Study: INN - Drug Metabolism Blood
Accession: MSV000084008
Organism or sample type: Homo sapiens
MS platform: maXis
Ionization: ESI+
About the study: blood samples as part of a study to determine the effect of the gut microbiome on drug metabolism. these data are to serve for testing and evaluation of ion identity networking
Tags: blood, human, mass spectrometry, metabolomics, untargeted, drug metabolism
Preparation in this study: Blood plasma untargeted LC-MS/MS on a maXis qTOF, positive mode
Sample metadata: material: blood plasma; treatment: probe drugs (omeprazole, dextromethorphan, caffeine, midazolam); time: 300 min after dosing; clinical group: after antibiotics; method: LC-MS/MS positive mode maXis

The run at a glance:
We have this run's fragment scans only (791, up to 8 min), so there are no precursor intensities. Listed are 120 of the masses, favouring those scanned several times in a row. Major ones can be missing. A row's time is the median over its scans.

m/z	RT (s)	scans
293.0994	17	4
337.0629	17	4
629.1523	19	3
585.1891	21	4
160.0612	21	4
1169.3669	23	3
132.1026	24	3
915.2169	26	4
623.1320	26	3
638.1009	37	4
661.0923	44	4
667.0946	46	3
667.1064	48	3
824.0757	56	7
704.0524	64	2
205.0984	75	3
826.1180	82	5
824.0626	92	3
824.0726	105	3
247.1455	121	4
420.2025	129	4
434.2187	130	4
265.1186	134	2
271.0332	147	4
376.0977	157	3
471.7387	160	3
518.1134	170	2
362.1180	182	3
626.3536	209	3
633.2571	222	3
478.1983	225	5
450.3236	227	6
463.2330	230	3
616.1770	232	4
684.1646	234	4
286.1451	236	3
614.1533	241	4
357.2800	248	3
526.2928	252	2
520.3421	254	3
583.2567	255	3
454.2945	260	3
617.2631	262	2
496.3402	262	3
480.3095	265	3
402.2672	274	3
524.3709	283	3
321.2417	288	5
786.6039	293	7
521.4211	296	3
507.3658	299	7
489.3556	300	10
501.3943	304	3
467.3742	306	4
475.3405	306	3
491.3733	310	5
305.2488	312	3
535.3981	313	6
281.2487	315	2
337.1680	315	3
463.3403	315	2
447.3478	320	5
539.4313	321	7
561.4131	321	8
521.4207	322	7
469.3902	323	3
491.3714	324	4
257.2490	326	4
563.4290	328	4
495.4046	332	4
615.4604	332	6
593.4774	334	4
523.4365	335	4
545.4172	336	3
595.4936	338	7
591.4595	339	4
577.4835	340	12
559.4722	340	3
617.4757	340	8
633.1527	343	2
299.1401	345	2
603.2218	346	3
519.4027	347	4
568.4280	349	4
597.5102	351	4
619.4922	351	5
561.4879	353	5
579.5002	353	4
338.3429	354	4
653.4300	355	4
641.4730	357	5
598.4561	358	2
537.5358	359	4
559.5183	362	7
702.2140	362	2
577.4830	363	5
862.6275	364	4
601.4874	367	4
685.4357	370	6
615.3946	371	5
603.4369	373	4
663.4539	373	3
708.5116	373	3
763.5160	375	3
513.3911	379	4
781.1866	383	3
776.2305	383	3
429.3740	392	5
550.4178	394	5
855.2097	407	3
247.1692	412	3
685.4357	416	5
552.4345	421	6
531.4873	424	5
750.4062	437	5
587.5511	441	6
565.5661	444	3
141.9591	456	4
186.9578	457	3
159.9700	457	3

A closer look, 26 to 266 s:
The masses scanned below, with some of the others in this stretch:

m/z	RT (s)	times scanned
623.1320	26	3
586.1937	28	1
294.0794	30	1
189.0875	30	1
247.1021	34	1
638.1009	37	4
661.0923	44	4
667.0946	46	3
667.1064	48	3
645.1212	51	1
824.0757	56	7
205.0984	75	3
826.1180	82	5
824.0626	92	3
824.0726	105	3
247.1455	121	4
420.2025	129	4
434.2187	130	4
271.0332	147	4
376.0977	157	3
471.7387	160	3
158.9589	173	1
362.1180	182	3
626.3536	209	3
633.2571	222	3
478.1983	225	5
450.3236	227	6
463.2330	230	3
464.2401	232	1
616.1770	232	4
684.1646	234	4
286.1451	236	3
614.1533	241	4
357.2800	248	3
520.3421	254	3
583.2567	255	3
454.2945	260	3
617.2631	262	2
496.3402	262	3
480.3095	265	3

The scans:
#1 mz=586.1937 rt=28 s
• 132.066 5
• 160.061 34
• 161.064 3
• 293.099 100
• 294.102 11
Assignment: Formula candidates: C30H36NO7S2+ 0.21. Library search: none.

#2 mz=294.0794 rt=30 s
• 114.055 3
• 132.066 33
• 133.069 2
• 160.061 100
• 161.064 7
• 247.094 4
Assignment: Formula candidates: C14H16NO4S+ 0.66. The first would be C14H15NO4S as [M+H]+. If C14H16NO4S+: fragments: 160.061 C6H10NO4+, 132.066 C5H10NO3+. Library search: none.

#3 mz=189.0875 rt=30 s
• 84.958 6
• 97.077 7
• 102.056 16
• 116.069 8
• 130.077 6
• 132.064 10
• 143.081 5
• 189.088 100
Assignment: C7H13N2O4+; most likely C7H12N2O4 as [M+H]+. No structure assigned. Estimated probability 0.94.
Structure candidates for C7H12N2O4 [M+H]+, most likely first:
glycyl-hydroxyproline, NCC(=O)N1CC(O)CC1C(=O)O (10%)
2-(methyliminomethylamino)pentanedioic acid, CN=CNC(CCC(=O)O)C(=O)O (5%)
not listed (85%)
Peaks:
97.077 C5H9N2+ (C2H4O4 lost)
102.056 C4H8NO2+ (C3H5NO2 lost)
116.069 C5H10NO2+ (C2H3NO2 lost)
132.064 C5H10NO3+ (C2H3NO lost)
143.081 C6H11N2O2+ (CH2O2 lost)
189.088 precursor

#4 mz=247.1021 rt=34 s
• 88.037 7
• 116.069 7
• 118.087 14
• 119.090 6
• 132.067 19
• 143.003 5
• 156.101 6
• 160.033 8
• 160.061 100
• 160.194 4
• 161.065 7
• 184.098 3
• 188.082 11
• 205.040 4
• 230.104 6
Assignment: By mass alone: 118.087 C5H12NO2+, 116.069 C5H10NO2+. No formula scored well. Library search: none.

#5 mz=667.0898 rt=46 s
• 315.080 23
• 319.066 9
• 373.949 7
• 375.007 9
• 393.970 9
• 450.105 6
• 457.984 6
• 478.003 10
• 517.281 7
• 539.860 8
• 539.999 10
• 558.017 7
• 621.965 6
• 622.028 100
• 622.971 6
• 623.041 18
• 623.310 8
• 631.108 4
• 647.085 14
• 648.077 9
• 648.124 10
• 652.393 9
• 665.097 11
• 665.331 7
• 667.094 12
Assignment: Precursor loses HF to 647.085, C2H7N to 622.028. No formula scored well. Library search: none.

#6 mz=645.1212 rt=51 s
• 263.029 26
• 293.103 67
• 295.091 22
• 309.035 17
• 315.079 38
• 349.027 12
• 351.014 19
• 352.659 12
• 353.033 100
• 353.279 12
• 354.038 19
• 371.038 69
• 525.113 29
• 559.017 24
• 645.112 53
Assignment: Formula candidates: C26H30O17P+ 0.22. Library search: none.

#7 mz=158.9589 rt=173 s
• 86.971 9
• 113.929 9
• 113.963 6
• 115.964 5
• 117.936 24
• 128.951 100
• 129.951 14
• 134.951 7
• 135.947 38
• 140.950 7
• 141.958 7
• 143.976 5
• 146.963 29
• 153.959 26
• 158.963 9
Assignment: Reads as inorganic or metal-containing ion. Estimated probability 0.80.

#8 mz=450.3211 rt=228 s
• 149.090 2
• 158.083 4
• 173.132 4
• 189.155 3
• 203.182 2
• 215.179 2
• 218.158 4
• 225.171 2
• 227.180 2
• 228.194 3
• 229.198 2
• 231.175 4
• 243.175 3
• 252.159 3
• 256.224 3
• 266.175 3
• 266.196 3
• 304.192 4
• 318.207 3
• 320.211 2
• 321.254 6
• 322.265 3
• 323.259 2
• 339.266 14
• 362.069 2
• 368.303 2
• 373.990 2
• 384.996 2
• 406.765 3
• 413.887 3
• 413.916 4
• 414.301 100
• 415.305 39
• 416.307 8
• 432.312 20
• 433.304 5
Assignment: Composition C26H44NO5+; not identified further. Estimated probability 1.00. Class: Steroids and steroid derivatives.
Peaks:
231.175 C16H23O+
321.254 C24H33+
339.266 C24H35O+
414.301 C26H40NO3+ (2 H2O lost)
432.312 C26H42NO4+ (H2O lost)

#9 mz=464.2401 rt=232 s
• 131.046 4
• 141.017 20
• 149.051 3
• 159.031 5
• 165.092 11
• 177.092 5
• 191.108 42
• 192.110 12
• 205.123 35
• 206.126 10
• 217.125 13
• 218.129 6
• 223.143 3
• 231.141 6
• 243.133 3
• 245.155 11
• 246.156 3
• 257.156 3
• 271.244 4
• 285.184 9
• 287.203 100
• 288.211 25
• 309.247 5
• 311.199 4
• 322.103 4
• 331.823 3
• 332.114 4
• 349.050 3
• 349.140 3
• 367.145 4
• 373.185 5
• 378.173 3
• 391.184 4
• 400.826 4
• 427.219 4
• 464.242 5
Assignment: Best ion formula, uncertain: C25H35O8+. What was isolated is the M+1 isotope of that ion. Estimated probability 0.63.

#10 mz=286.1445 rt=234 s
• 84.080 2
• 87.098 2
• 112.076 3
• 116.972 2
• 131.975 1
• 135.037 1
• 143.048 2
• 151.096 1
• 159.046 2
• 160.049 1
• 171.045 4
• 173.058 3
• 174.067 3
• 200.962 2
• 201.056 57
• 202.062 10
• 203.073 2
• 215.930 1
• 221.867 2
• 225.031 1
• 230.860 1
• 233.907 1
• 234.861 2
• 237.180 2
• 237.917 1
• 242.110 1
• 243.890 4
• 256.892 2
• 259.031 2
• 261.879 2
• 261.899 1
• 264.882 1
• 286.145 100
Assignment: Composition C17H20NO3+; not identified further. Estimated probability 0.96.
Peaks:
112.076 C6H10NO+
171.045 C11H7O2+
201.056 C12H9O3+ (C5H11N lost)
286.145 precursor

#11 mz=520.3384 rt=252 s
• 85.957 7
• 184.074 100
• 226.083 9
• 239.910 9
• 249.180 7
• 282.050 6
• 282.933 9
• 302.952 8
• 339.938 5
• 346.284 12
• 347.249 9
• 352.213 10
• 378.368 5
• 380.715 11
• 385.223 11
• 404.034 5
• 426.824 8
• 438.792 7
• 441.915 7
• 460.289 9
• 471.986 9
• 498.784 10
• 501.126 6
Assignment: Tentatively the lipid LPC 18:2 (C26H50NO7P, [M+H]+). A better scan would help confirm this. Estimated probability 0.55.
Peaks:
226.083 C7H17NO5P+

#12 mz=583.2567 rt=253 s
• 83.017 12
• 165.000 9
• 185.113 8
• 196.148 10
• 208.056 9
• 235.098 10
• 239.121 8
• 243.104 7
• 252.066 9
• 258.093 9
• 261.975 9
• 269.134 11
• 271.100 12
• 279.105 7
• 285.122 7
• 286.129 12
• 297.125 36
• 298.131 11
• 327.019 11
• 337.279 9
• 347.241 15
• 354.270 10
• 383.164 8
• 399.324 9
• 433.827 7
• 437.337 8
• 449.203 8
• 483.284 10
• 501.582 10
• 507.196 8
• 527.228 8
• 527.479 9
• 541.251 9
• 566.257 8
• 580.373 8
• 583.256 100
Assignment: Best ion formula, uncertain: C33H35N4O6+. Estimated probability 0.66.
Peaks:
208.056 C5H10N3O6+
239.121 C15H15N2O+
243.104 C15H15O3+
252.066 C15H10NO3+
258.093 C18H12NO+
269.134 C21H17+
286.129 C13H20NO6+
507.196 C31H27N2O5+ (C2H8N2O lost)
527.228 C30H31N4O5+ (C3H4O lost)
541.251 C31H33N4O5+ (C2H2O lost)
583.256 precursor

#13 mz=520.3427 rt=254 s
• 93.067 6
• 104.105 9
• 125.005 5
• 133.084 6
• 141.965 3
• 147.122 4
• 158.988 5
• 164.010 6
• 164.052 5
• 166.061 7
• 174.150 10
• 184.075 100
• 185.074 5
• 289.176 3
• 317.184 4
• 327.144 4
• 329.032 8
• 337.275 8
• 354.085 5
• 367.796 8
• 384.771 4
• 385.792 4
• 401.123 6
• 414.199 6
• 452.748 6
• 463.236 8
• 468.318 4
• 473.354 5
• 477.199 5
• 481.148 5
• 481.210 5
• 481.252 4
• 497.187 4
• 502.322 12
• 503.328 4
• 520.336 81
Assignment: Tentatively the lipid LPC 18:2 (C26H50NO7P, [M+H]+). Estimated probability 0.58.
Peaks:
164.010 C4H7NO4P+
174.150 C9H20NO2+
337.275 C21H37O3+
520.336 precursor

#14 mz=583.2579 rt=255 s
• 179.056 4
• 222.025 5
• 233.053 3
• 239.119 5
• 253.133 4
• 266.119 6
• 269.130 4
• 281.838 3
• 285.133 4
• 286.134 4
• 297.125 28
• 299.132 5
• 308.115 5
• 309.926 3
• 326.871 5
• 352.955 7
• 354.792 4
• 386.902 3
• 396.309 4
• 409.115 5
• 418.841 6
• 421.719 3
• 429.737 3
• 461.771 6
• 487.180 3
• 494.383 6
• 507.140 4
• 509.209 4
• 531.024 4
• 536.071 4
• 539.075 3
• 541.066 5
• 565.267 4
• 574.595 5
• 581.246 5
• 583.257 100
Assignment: Best ion formula, uncertain: C33H35N4O6+. A better scan would help confirm this.

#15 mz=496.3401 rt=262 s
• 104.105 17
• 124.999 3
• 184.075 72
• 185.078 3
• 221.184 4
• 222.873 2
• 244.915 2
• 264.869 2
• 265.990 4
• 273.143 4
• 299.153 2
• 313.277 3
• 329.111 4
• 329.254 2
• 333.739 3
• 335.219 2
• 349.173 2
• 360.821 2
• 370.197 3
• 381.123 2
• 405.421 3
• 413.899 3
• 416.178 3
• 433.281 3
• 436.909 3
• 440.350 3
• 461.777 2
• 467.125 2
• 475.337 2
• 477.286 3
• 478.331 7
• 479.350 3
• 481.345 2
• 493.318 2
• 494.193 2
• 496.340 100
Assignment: Composition C24H51NO7P+; not identified further. Estimated probability 1.00. Class: Glycerophospholipids.
Peaks:
104.105 C5H14NO+
124.999 C2H6O4P+
440.350 C22H51NO5P+ (C2O2 lost)
478.331 C24H49NO6P+ (H2O lost)
496.340 precursor

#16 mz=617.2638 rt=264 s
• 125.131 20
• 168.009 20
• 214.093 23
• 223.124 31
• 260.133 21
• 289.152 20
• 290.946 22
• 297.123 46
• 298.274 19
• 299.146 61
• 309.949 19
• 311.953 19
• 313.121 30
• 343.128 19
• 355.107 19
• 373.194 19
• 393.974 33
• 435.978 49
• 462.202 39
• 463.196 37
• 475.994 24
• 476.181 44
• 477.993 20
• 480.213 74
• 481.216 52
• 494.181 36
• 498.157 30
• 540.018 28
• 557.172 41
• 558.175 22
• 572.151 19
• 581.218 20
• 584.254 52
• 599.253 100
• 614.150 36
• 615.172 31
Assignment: Precursor loses H2O to 599.253. By mass alone: 125.131 C9H17+. No formula scored well. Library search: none.

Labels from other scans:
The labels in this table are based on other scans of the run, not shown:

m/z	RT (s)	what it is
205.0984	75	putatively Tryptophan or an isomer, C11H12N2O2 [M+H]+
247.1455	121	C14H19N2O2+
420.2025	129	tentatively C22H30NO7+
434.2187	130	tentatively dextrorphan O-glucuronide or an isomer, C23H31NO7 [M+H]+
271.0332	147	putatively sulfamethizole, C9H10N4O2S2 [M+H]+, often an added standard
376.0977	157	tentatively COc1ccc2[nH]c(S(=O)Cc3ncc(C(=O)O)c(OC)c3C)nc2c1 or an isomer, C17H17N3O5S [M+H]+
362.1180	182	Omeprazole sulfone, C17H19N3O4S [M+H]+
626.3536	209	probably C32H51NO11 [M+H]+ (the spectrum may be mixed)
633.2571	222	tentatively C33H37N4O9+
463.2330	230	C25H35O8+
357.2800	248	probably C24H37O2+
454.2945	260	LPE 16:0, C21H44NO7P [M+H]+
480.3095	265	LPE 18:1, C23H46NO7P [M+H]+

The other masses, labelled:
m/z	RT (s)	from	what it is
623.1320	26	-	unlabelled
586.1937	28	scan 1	unlabelled
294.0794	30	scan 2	unlabelled
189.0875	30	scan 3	probably C7H12N2O4 [M+H]+
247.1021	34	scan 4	unlabelled
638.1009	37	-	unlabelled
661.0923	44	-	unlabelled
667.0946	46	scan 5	unlabelled
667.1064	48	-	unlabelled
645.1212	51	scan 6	unlabelled
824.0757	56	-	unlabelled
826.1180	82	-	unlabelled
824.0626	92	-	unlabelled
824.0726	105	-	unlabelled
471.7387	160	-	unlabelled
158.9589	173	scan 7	probably an inorganic or metal-containing ion
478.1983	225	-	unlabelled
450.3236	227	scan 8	C26H44NO5+
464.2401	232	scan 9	perhaps an isotope peak of C25H35O8+
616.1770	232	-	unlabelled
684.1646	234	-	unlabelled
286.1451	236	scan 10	C17H20NO3+
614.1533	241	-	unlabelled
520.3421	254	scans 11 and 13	tentatively LPC 18:2, C26H50NO7P [M+H]+
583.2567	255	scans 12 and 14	tentatively C33H35N4O6+
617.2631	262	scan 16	unlabelled
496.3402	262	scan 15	C24H51NO7P+